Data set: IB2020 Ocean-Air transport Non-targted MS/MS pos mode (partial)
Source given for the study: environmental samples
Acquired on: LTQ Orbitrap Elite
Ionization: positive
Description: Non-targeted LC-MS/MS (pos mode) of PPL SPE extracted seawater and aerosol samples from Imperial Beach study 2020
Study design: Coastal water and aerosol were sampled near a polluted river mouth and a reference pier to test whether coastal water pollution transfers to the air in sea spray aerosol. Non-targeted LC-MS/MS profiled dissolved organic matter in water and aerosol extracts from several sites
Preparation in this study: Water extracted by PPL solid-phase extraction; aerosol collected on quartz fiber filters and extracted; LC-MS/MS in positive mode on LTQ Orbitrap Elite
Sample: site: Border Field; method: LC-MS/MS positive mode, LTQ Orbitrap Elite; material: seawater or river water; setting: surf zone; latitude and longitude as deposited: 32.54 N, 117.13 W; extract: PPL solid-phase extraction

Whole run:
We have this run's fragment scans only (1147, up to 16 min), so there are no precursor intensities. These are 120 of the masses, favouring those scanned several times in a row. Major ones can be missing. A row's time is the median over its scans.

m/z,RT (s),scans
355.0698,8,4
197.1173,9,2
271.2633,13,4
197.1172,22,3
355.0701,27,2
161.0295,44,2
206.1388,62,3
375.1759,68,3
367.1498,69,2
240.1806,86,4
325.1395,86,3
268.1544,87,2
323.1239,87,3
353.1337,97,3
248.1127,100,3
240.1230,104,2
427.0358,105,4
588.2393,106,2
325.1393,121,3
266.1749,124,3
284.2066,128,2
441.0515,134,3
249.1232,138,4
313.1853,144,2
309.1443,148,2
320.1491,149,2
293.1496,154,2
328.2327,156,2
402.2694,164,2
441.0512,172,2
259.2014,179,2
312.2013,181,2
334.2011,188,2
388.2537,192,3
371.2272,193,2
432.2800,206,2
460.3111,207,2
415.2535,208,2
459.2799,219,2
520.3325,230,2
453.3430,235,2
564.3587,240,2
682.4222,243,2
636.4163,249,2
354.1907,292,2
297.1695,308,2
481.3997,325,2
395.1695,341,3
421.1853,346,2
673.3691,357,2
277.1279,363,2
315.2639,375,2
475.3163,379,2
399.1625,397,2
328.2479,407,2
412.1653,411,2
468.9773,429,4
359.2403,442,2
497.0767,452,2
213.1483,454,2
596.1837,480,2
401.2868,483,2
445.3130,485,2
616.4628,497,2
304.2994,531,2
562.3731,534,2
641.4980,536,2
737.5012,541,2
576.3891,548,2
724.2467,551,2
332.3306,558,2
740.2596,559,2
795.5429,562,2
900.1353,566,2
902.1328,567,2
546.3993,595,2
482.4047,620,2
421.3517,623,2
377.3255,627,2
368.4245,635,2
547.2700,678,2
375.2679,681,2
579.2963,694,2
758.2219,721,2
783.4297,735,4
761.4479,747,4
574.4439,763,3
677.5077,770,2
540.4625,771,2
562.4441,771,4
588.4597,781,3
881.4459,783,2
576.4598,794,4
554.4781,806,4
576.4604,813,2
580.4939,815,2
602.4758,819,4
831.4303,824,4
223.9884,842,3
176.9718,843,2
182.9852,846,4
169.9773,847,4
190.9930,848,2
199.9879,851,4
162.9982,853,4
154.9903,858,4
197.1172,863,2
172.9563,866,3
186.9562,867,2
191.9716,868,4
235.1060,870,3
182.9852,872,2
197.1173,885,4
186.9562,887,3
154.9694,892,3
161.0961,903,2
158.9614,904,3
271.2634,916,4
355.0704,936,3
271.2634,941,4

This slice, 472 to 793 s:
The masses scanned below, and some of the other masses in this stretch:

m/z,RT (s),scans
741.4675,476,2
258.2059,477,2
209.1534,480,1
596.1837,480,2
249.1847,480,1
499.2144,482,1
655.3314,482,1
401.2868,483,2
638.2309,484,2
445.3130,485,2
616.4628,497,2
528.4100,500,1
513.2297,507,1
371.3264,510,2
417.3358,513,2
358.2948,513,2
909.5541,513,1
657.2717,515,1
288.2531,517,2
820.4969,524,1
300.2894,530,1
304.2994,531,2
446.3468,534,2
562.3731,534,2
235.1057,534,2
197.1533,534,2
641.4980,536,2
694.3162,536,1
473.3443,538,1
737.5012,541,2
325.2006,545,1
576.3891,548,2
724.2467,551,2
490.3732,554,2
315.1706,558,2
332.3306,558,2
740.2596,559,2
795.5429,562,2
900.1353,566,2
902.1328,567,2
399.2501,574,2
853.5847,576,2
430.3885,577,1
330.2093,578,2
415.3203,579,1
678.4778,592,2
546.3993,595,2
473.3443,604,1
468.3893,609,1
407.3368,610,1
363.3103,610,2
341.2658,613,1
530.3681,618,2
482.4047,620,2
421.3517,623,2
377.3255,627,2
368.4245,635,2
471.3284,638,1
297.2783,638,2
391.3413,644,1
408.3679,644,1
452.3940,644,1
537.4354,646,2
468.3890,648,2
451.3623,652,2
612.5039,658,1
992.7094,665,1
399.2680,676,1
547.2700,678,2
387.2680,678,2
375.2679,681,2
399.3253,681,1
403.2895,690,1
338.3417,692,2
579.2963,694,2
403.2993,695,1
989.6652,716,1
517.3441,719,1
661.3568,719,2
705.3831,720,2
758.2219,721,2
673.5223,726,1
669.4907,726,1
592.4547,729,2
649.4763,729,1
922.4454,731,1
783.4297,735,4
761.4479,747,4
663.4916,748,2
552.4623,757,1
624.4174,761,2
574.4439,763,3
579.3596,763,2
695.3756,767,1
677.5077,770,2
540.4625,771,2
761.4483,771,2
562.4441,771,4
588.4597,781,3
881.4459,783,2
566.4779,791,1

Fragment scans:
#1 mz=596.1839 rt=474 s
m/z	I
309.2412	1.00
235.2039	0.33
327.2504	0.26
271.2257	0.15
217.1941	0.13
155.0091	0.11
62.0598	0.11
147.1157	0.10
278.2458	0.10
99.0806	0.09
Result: Small ions: 147.1157 C11H15+, 62.0598 C2H8NO+.

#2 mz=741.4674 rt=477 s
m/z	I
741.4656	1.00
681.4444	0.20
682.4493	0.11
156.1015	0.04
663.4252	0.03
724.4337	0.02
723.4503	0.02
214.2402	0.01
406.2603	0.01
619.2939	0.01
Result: Losses from the precursor: C2H4O2 to 681.4444. Small ions: 156.1015 C8H14NO2+.

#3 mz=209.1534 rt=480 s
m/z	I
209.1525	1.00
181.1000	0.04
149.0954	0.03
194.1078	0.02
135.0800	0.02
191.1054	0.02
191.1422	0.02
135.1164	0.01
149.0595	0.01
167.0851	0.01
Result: C13H21O2+; most likely C13H20O2 as [M+H]+. No structure assigned.
Peaks:
  m/z 135.0800 C9H11O+ loss of C4H10O
  m/z 135.1164 C10H15+ loss of C3H6O2
  m/z 149.0954 C10H13O+ loss of C3H8O
  m/z 191.1422 C13H19O+ loss of H2O
  m/z 209.1525 C13H21O2+ precursor

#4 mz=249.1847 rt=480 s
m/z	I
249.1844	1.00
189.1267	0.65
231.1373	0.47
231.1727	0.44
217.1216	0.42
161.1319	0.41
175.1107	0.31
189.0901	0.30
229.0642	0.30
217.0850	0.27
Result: C16H25O2+; most likely C16H24O2 as [M+H]+. No structure assigned.

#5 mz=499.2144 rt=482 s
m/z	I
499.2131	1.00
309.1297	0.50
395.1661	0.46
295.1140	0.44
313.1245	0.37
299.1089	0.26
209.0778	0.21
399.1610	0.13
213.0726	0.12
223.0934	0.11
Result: C22H36NaO11+; most likely C22H36O11 as [M+Na]+. No structure assigned.
Peaks:
  m/z 209.0778 C9H14NaO4+
  m/z 213.0726 C8H14NaO5+
  m/z 223.0934 C10H16NaO4+
  m/z 295.1140 C13H20NaO6+
  m/z 299.1089 C12H20NaO7+
  m/z 309.1297 C14H22NaO6+
  m/z 313.1245 C13H22NaO7+
  m/z 395.1661 C18H28NaO8+
  m/z 399.1610 C17H28NaO9+
  m/z 499.2131 C22H36NaO11+ precursor

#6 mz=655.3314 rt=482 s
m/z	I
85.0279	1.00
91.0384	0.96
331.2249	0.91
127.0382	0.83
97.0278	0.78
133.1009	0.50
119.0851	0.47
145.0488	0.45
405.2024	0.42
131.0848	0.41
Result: Ion formula probably C33H51O13+.
Peaks:
  m/z 85.0279 C4H5O2+
  m/z 91.0384 C3H7O3+
  m/z 97.0278 C5H5O2+
  m/z 119.0851 C9H11+
  m/z 127.0382 C6H7O3+
  m/z 131.0848 C10H11+
  m/z 133.1009 C10H13+
  m/z 145.0488 C6H9O4+
  m/z 331.2249 C21H31O3+

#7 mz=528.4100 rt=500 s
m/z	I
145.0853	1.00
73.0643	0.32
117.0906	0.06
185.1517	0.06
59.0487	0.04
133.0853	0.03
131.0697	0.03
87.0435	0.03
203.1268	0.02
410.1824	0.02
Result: Ion formula probably C26H58NO9+. The call may need more than this one scan.
Peaks:
  m/z 73.0643 C4H9O+
  m/z 117.0906 C6H13O2+
  m/z 145.0853 C7H13O3+

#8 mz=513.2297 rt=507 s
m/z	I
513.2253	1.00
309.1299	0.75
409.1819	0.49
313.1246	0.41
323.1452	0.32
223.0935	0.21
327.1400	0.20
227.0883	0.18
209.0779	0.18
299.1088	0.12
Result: Ranked ion formulas (unconfirmed): C23H38NaO11+ 0.43.

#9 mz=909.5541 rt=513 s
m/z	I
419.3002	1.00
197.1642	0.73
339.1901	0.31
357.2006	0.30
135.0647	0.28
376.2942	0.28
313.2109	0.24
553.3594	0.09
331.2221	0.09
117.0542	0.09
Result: Small ions: 135.0647 C5H11O4+, 117.0542 C5H9O3+.

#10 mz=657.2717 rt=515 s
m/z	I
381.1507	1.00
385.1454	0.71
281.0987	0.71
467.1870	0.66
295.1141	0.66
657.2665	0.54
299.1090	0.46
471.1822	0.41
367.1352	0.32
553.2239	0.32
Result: C29H46NaO15+; most likely C29H46O15 as [M+Na]+. No structure assigned.
Peaks:
  m/z 281.0987 C12H18NaO6+
  m/z 295.1141 C13H20NaO6+
  m/z 299.1090 C12H20NaO7+
  m/z 367.1352 C16H24NaO8+
  m/z 381.1507 C17H26NaO8+
  m/z 385.1454 C16H26NaO9+
  m/z 467.1870 C21H32NaO10+
  m/z 471.1822 C20H32NaO11+
  m/z 657.2665 C29H46NaO15+ precursor
Chance of each structure for C29H46O15 [M+Na]+:
  COC(=O)CC(C)OC(=O)CC(C)OC(=O)CC(C)OC(=O)CC(C)OC(=O)CC(C)OC(=O)CC(C)OC(=O)CC(C)O (in silico): 0.18
  other: 0.82

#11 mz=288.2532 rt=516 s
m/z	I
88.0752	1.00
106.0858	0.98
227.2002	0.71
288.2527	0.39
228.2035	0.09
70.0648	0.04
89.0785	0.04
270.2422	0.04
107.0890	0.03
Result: C16H33NO3, seen as [M+H]+. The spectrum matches Lauryl diethanolamide, CCCCCCCCCCCC(=O)N(CCO)CCO (MSI level 2). The spectrum does not place double bonds or branches. Class: Lipids and lipid-like molecules > Fatty Acyls.
Peaks:
  m/z 70.0648 C4H8N+
  m/z 88.0752 C4H10NO+
  m/z 106.0858 C4H12NO2+
  m/z 227.2002 C14H27O2+ loss of C2H7NO
  m/z 270.2422 C16H32NO2+ loss of H2O
  m/z 288.2527 C16H34NO3+ precursor

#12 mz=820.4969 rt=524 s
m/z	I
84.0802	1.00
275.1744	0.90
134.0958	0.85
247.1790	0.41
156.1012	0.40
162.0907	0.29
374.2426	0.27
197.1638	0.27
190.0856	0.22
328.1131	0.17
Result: Ion formula probably C44H66N7O8+.
Peaks:
  m/z 84.0802 C5H10N+
  m/z 134.0958 C9H12N+
  m/z 156.1012 C8H14NO2+
  m/z 162.0907 C10H12NO+
  m/z 190.0856 C11H12NO2+
  m/z 197.1638 C11H21N2O+
  m/z 247.1790 C15H23N2O+
  m/z 275.1744 C16H23N2O2+
  m/z 374.2426 C21H32N3O3+

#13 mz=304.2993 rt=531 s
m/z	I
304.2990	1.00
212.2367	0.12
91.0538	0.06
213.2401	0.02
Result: [M]+ of C21H38N: Benzododecinium, CCCCCCCCCCCC[N+](C)(C)Cc1ccccc1, or an isomer much like it.
Peaks:
  m/z 91.0538 C7H7+
  m/z 212.2367 C14H30N+ loss of C7H8
  m/z 304.2990 C21H38N+ precursor

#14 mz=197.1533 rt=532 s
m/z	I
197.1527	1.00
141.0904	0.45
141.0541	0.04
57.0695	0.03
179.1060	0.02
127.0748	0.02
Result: C12H21O2+; most likely C12H20O2 as [M+H]+. No structure assigned.
Peaks:
  m/z 57.0695 C4H9+
  m/z 141.0904 C8H13O2+ loss of C4H8
  m/z 197.1527 C12H21O2+ precursor

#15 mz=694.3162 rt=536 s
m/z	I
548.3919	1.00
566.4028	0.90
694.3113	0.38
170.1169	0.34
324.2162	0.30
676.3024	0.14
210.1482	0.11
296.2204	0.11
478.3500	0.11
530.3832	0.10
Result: Losses from the precursor: H2O to 676.3024. Small ions: 170.1169 C9H16NO2+.

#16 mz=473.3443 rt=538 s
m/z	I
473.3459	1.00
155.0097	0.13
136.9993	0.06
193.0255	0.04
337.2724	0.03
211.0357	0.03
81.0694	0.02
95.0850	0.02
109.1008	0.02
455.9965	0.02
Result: Ranked ion formulas (unconfirmed): C24H50NaO7+ 0.63. Top candidate: [M+Na]+ of C24H50O7. If C24H50NaO7+: peaks explained: 337.2724 C21H37O3+, 109.1008 C8H13+, 95.0850 C7H11+, 81.0694 C6H9+.

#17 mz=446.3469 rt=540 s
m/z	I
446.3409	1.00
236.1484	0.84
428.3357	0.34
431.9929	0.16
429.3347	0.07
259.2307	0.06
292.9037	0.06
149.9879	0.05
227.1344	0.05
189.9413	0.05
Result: Ion formula probably C24H48NO6+.
Peaks:
  m/z 236.1484 C10H22NO5+
  m/z 428.3357 C24H46NO5+ loss of H2O
  m/z 446.3409 C24H48NO6+ precursor

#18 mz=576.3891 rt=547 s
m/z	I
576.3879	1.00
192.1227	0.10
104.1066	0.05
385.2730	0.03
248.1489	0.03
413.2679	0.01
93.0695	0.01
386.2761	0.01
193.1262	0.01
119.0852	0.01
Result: Composition C33H54NO7+; not identified further.
Peaks:
  m/z 93.0695 C7H9+
  m/z 104.1066 C5H14NO+
  m/z 119.0852 C9H11+
  m/z 192.1227 C8H18NO4+
  m/z 248.1489 C11H22NO5+
  m/z 385.2730 C25H37O3+
  m/z 413.2679 C26H37O4+
  m/z 576.3879 C33H54NO7+ precursor

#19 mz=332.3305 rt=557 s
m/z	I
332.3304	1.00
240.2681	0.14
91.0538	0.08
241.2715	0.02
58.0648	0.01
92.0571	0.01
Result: [M]+ of C23H42N: Benzyl-dimethyl-tetradecylammonium, CCCCCCCCCCCCCC[N+](C)(C)Cc1ccccc1, or an isomer much like it. Class: Benzene and substituted derivatives.
Peaks:
  m/z 58.0648 C3H8N+
  m/z 91.0538 C7H7+
  m/z 240.2681 C16H34N+ loss of C7H8
  m/z 332.3304 C23H42N+ precursor

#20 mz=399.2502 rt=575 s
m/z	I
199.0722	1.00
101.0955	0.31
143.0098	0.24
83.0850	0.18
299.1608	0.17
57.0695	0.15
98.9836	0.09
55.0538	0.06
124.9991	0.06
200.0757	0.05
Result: [M+H]+ of Tri(butoxyethyl)phosphate (C18H39O7P); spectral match. CCCCOCCOP(=O)(OCCOCCCC)OCCOCCCC. Class: Organic phosphoric acids and derivatives.
Peaks:
  m/z 57.0695 C4H9+
  m/z 83.0850 C6H11+
  m/z 98.9836 H4O4P+
  m/z 101.0955 C6H13O+
  m/z 124.9991 C2H6O4P+
  m/z 143.0098 C2H8O5P+
  m/z 199.0722 C6H16O5P+
  m/z 299.1608 C12H28O6P+

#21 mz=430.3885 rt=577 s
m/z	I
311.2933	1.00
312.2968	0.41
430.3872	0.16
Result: Composition C25H52NO4+; not identified further.
Peaks:
  m/z 311.2933 C20H39O2+
  m/z 430.3872 C25H52NO4+ precursor

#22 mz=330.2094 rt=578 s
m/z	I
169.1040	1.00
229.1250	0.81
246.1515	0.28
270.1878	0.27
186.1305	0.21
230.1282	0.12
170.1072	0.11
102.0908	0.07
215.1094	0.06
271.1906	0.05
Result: C17H32NO3S+; most likely C17H31NO3S as [M+H]+. No structure assigned. Class: Carboxylic acids and derivatives.
Peaks:
  m/z 102.0908 C5H12NO+
  m/z 169.1040 C10H17S+
  m/z 186.1305 C10H20NS+
  m/z 215.1094 C11H19O2S+
  m/z 229.1250 C12H21O2S+
  m/z 246.1515 C12H24NO2S+ loss of C5H8O
  m/z 270.1878 C15H28NOS+ loss of C2H4O2

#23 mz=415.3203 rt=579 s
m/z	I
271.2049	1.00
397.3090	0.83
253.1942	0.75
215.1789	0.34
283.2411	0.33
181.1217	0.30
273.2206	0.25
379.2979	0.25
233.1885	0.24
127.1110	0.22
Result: Composition C27H43O3+; not identified further.
Peaks:
  m/z 127.1110 C8H15O+
  m/z 181.1217 C11H17O2+
  m/z 215.1789 C16H23+
  m/z 233.1885 C16H25O+
  m/z 253.1942 C19H25+
  m/z 271.2049 C19H27O+
  m/z 273.2206 C19H29O+
  m/z 283.2411 C21H31+
  m/z 379.2979 C27H39O+ loss of 2 H2O
  m/z 397.3090 C27H41O2+ loss of H2O
Chance of each structure for C27H42O3 [M+H]+:
  Smilagenone, CC1CCC2(OC1)OC1CC3C4CCC5CC(=O)CCC5(C)C4CCC3(C)C1C2C: 0.22
  CC1CCC2(OC1)OC1C(=O)C3C4CCC5CCCCC5(C)C4CCC3(C)C1C2C: 0.04
  other: 0.74

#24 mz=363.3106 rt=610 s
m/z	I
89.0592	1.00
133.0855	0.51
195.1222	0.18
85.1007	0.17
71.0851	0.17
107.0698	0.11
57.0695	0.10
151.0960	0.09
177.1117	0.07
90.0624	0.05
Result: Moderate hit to 3,6,9,12-Tetraoxatetracosan-1-ol, CCCCCCCCCCCCOCCOCCOCCOCCO; C20H42O5 as [M+H]+. The formula is firmer than the structure. The spectrum does not place double bonds or branches.
Peaks:
  m/z 57.0695 C4H9+
  m/z 71.0851 C5H11+
  m/z 85.1007 C6H13+
  m/z 107.0698 C4H11O3+
  m/z 151.0960 C6H15O4+
  m/z 195.1222 C8H19O5+

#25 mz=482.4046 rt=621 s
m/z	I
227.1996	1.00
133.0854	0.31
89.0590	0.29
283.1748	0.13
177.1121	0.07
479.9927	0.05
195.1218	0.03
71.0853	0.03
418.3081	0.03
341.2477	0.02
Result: C25H56NO7+; most likely C25H52O7 as [M+NH4]+. No structure assigned.
Peaks:
  m/z 227.1996 C14H27O2+
  m/z 283.1748 C12H27O7+
Chance of each structure for C25H52O7 [M+NH4]+:
  CCCCCCCCCCCCCOCCOCCOCCOCCOCCOCCO: 0.46
  CC(C)CCCCCCCCCCOCCOCCOCCOCCOCCOCCO: 0.04
  other: 0.50

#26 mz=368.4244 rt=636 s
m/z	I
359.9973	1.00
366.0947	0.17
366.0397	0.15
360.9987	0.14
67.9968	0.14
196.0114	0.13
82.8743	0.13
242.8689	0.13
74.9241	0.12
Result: Ion formula probably C25H54N+.

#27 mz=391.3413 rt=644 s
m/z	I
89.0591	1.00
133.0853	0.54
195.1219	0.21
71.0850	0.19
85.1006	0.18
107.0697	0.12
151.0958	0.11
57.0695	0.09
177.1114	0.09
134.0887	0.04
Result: Tentatively 2-[2-[2-(2-tetradecoxyethoxy)ethoxy]ethoxy]ethanol, CCCCCCCCCCCCCCOCCOCCOCCOCCO or a related isomer (C22H46O5, [M+H]+). Class: Organooxygen compounds.
Peaks:
  m/z 57.0695 C4H9+
  m/z 71.0850 C5H11+
  m/z 85.1006 C6H13+
  m/z 107.0697 C4H11O3+
  m/z 151.0958 C6H15O4+
  m/z 195.1219 C8H19O5+

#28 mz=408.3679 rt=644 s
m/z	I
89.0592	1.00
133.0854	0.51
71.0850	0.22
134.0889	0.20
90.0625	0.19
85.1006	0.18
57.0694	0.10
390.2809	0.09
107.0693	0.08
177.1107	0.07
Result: Comes out with scan 27, and together they fit one molecule, C22H46O5, as [M+H]+ there and [M+NH4]+ here. Tentatively 2-[2-[2-(2-tetradecoxyethoxy)ethoxy]ethoxy]ethanol, CCCCCCCCCCCCCCOCCOCCOCCOCCO or a related isomer (C22H46O5, [M+NH4]+). Class: Organooxygen compounds.
Peaks:
  m/z 57.0694 C4H9+
  m/z 71.0850 C5H11+
  m/z 85.1006 C6H13+
  m/z 107.0693 C4H11O3+

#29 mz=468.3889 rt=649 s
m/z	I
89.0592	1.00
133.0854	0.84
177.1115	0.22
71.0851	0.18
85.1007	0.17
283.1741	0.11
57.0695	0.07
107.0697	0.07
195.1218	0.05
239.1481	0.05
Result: Tentatively Hexaethylene glycol monododecyl ether, CCCCCCCCCCCCOCCOCCOCCOCCOCCOCCO or a related isomer (C24H50O7, [M+NH4]+). Class: Organooxygen compounds.
Peaks:
  m/z 57.0695 C4H9+
  m/z 71.0851 C5H11+
  m/z 85.1007 C6H13+
  m/z 107.0697 C4H11O3+
  m/z 195.1218 C8H19O5+
  m/z 239.1481 C10H23O6+
  m/z 283.1741 C12H27O7+

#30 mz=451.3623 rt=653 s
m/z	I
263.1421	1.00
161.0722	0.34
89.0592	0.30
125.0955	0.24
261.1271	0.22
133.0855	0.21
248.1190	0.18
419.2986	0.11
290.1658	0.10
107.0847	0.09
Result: Appears at about the same time as scan 29, and the two masses fit one molecule, C24H50O7, as [M+NH4]+ there and [M+H]+ here. The ion is then C24H51O7+.

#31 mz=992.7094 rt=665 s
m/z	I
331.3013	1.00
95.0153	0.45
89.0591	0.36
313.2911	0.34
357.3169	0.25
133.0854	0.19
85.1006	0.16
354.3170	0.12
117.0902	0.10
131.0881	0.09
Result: Small ions: 133.0854 C6H13O3+, 117.0902 C6H13O2+, 89.0591 C4H9O2+, 85.1006 C6H13+. Commonly read as 133.0854 (polyethylene glycol unit), 89.0591 (polyethylene glycol unit), though other structures fit.

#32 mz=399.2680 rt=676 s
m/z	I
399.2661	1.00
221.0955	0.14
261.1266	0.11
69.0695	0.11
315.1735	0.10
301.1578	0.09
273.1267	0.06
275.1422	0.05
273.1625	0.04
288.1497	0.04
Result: The ion is best explained as C29H35O+.
Peaks:
  m/z 69.0695 C5H9+
  m/z 221.0955 C16H13O+
  m/z 261.1266 C19H17O+
  m/z 273.1267 C20H17O+
  m/z 273.1625 C21H21+
  m/z 275.1422 C20H19O+
  m/z 288.1497 C21H20O+•
  m/z 301.1578 C22H21O+ loss of C7H14
  m/z 315.1735 C23H23O+ loss of C6H12
  m/z 399.2661 C29H35O+ precursor

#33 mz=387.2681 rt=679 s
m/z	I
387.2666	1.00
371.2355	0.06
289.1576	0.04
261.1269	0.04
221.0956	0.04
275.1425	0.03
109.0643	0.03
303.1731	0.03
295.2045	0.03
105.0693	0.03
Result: Formula only (level 4): ion C28H35O+; adduct uncertain.
Peaks:
  m/z 105.0693 C8H9+
  m/z 109.0643 C7H9O+
  m/z 221.0956 C16H13O+
  m/z 261.1269 C19H17O+
  m/z 275.1425 C20H19O+
  m/z 289.1576 C21H21O+ loss of C7H14
  m/z 295.2045 C21H27O+ loss of C7H8
  m/z 303.1731 C22H23O+ loss of C6H12
  m/z 371.2355 C27H31O+ loss of CH4
  m/z 387.2666 C28H35O+ precursor

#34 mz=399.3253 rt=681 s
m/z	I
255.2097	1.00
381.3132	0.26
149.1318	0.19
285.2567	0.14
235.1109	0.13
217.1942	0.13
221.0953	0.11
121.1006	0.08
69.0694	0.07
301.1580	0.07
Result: Composition C27H43O2+; not identified further. Class: Prenol lipids.
Peaks:
  m/z 69.0694 C5H9+
  m/z 121.1006 C9H13+
  m/z 149.1318 C11H17+
  m/z 217.1942 C16H25+
  m/z 255.2097 C19H27+
  m/z 285.2567 C21H33+
  m/z 381.3132 C27H41O+ loss of H2O

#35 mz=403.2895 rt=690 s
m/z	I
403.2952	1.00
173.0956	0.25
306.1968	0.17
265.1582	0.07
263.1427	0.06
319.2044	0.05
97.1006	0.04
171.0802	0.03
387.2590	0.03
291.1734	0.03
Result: Small ions: 97.1006 C7H13+.

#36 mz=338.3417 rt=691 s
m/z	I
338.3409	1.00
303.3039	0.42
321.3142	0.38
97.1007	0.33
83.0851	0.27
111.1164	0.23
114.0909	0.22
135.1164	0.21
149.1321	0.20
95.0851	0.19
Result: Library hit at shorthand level: FA 22:1 amide | C22H43NO | [M+H]+.
Peaks:
  m/z 83.0851 C6H11+
  m/z 95.0851 C7H11+
  m/z 97.1007 C7H13+
  m/z 111.1164 C8H15+
  m/z 114.0909 C6H12NO+
  m/z 135.1164 C10H15+
  m/z 149.1321 C11H17+
  m/z 303.3039 C22H39+ loss of H2O + NH3
  m/z 321.3142 C22H41O+ loss of NH3
  m/z 338.3409 C22H44NO+ precursor

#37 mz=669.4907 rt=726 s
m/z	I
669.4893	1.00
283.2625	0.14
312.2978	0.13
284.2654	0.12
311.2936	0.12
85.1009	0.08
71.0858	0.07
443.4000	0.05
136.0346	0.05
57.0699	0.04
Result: Small ions: 85.1009 C6H13+, 57.0699 C4H9+.

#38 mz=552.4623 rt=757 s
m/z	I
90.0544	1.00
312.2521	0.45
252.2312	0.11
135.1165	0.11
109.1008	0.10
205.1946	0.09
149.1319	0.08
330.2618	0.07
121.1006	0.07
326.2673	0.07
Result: C33H62NO5+; most likely C33H61NO5 as [M+H]+. No structure assigned. Class: Carboxylic acids and derivatives.
Peaks:
  m/z 90.0544 C3H8NO2+
  m/z 109.1008 C8H13+
  m/z 121.1006 C9H13+
  m/z 135.1165 C10H15+
  m/z 149.1319 C11H17+
  m/z 205.1946 C15H25+
  m/z 252.2312 C16H30NO+
  m/z 312.2521 C18H34NO3+
  m/z 326.2673 C19H36NO3+
  m/z 330.2618 C18H36NO4+
Chance of each structure for C33H61NO5 [M+H]+:
  COC(=O)CNC(=O)CC(CCCCCCCCCC(C)C)OC(=O)CCC=CCCCCCCCC(C)C (in silico): 0.15
  other: 0.85

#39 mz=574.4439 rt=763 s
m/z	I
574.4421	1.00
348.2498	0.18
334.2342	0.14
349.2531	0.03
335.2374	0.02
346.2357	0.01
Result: C33H61NNaO5+; most likely C33H61NO5 as [M+Na]+. No structure assigned.
Peaks:
  m/z 334.2342 C18H33NNaO3+
  m/z 348.2498 C19H35NNaO3+
  m/z 574.4421 C33H61NNaO5+ precursor
Chance of each structure for C33H61NO5 [M+Na]+:
  CC(C)CCCCCCCC=CCCC(=O)OC(CCCCCCCCCCC(C)C)CC(=O)NCC(=O)O: 0.24
  2-[8-[(Z)-pentadec-9-enoyl]oxyhexadecanoylamino]acetic acid, CCCCCC=CCCCCCCCC(=O)OC(CCCCCCCC)CCCCCCC(=O)NCC(=O)O: 0.13
  other: 0.63

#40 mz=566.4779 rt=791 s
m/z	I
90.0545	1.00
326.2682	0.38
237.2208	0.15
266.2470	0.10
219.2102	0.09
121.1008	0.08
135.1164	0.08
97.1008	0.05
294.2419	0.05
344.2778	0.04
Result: Composition C34H64NO5+; not identified further. Class: Carboxylic acids and derivatives.
Peaks:
  m/z 90.0545 C3H8NO2+
  m/z 97.1008 C7H13+
  m/z 121.1008 C9H13+
  m/z 135.1164 C10H15+
  m/z 219.2102 C16H27+
  m/z 237.2208 C16H29O+
  m/z 266.2470 C17H32NO+
  m/z 294.2419 C18H32NO2+
  m/z 326.2682 C19H36NO3+
  m/z 344.2778 C19H38NO4+

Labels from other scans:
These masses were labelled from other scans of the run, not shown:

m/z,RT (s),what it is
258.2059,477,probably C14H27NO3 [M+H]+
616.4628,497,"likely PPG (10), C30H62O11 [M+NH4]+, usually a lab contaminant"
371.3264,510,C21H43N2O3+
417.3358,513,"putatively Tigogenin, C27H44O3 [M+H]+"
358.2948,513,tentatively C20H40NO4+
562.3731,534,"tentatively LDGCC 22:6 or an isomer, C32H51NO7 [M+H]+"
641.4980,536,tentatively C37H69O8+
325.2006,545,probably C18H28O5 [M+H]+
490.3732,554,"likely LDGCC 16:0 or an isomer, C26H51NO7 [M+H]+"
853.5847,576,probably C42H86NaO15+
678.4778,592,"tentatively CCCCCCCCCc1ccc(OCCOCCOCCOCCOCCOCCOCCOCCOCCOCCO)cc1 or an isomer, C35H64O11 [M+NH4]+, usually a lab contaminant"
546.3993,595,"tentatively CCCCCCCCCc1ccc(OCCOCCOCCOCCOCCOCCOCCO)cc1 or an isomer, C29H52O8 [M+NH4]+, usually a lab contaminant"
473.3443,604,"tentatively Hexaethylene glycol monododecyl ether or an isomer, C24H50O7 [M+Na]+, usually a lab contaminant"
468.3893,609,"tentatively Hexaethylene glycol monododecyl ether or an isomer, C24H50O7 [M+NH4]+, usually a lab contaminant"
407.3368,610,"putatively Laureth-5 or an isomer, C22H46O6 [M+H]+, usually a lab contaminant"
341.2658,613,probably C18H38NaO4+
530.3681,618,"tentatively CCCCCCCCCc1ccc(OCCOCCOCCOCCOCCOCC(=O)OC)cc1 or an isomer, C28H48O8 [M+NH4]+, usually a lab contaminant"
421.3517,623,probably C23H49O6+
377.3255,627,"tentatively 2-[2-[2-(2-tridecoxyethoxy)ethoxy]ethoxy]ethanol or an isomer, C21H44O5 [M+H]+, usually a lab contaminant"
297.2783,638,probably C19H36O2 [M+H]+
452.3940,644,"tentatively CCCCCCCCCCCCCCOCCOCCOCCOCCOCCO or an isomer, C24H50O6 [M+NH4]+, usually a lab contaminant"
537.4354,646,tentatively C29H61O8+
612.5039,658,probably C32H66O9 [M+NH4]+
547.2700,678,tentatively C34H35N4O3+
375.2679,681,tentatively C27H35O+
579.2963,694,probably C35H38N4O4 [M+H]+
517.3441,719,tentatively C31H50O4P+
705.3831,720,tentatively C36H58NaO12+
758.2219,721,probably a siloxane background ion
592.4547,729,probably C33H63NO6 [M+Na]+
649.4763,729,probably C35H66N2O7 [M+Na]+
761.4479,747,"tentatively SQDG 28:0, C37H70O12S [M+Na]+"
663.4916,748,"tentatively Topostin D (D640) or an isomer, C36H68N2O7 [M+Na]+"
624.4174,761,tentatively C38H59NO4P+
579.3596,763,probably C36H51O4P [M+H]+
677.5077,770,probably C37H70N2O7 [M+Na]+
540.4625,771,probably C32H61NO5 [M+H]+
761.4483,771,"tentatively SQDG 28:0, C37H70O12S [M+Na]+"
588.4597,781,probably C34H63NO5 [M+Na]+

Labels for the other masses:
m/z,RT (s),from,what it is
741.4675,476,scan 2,unknown
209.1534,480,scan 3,probably C13H20O2 [M+H]+
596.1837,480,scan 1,unknown
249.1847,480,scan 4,probably C16H24O2 [M+H]+
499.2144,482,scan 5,probably C22H36O11 [M+Na]+
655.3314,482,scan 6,tentatively C33H51O13+
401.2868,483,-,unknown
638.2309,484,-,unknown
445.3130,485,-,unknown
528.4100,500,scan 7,tentatively C26H58NO9+
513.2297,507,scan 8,unknown
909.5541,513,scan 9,unknown
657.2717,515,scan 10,probably C29H46O15 [M+Na]+
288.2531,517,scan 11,"putatively Lauryl diethanolamide or an isomer, C16H33NO3 [M+H]+, usually a lab contaminant"
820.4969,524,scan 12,tentatively C44H66N7O8+
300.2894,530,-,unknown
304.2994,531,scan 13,"Benzododecinium or an isomer, C21H38N [M]+, usually a lab contaminant"
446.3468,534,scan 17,tentatively C24H48NO6+
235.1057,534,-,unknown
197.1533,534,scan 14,probably C12H20O2 [M+H]+
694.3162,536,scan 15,unknown
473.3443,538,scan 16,unknown
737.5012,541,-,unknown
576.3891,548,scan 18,C33H54NO7+
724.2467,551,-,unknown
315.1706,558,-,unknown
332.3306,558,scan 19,"Benzyl-dimethyl-tetradecylammonium or an isomer, C23H42N [M]+, usually a lab contaminant"
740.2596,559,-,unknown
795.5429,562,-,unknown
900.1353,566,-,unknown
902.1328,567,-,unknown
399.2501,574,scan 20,"putatively Tri(butoxyethyl)phosphate, C18H39O7P [M+H]+, usually a lab contaminant"
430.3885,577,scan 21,C25H52NO4+
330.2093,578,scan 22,probably C17H31NO3S [M+H]+
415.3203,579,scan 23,C27H43O3+
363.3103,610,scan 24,"tentatively 3,6,9,12-Tetraoxatetracosan-1-ol or an isomer, C20H42O5 [M+H]+, usually a lab contaminant"
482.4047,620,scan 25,probably C25H52O7 [M+NH4]+
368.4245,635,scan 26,tentatively C25H54N+
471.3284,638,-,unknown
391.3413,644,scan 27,"tentatively 2-[2-[2-(2-tetradecoxyethoxy)ethoxy]ethoxy]ethanol or an isomer, C22H46O5 [M+H]+, usually a lab contaminant"
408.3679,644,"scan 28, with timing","probably [M+NH4]+ of the molecule that gives 391.3413 (C22H46O5), usually a lab contaminant"
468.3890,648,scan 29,"tentatively Hexaethylene glycol monododecyl ether or an isomer, C24H50O7 [M+NH4]+, usually a lab contaminant"
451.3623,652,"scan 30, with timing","probably [M+H]+ of the molecule that gives 468.3890 (tentatively Hexaethylene glycol monododecyl ether or an isomer), usually a lab contaminant"
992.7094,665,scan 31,unknown
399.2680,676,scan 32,C29H35O+
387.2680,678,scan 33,C28H35O+
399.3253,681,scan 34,C27H43O2+
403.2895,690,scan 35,unknown
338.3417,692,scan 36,"putatively FA 22:1 amide, C22H43NO [M+H]+, usually a lab contaminant"
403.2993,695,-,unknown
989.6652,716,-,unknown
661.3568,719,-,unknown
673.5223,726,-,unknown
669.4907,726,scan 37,unknown
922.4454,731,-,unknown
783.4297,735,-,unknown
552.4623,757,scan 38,probably C33H61NO5 [M+H]+
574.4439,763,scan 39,probably C33H61NO5 [M+Na]+
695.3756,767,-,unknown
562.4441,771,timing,probably [M+Na]+ of the molecule that gives 540.4625 (C32H61NO5)
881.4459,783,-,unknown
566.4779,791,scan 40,C34H64NO5+

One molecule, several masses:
- At 644 s, 2 masses probably come from one molecule, tentatively 2-[2-[2-(2-tetradecoxyethoxy)ethoxy]ethoxy]ethanol or an isomer (C22H46O5), usually a lab contaminant: 391.3413 [M+H]+ and 408.3679 [M+NH4]+.
- At 648 s, 2 masses probably come from one molecule, tentatively Hexaethylene glycol monododecyl ether or an isomer (C24H50O7), usually a lab contaminant: 468.3890 [M+NH4]+ and 451.3623 [M+H]+.
- At 771 s, 2 masses probably come from one molecule, C32H61NO5: 540.4625 [M+H]+ and 562.4441 [M+Na]+.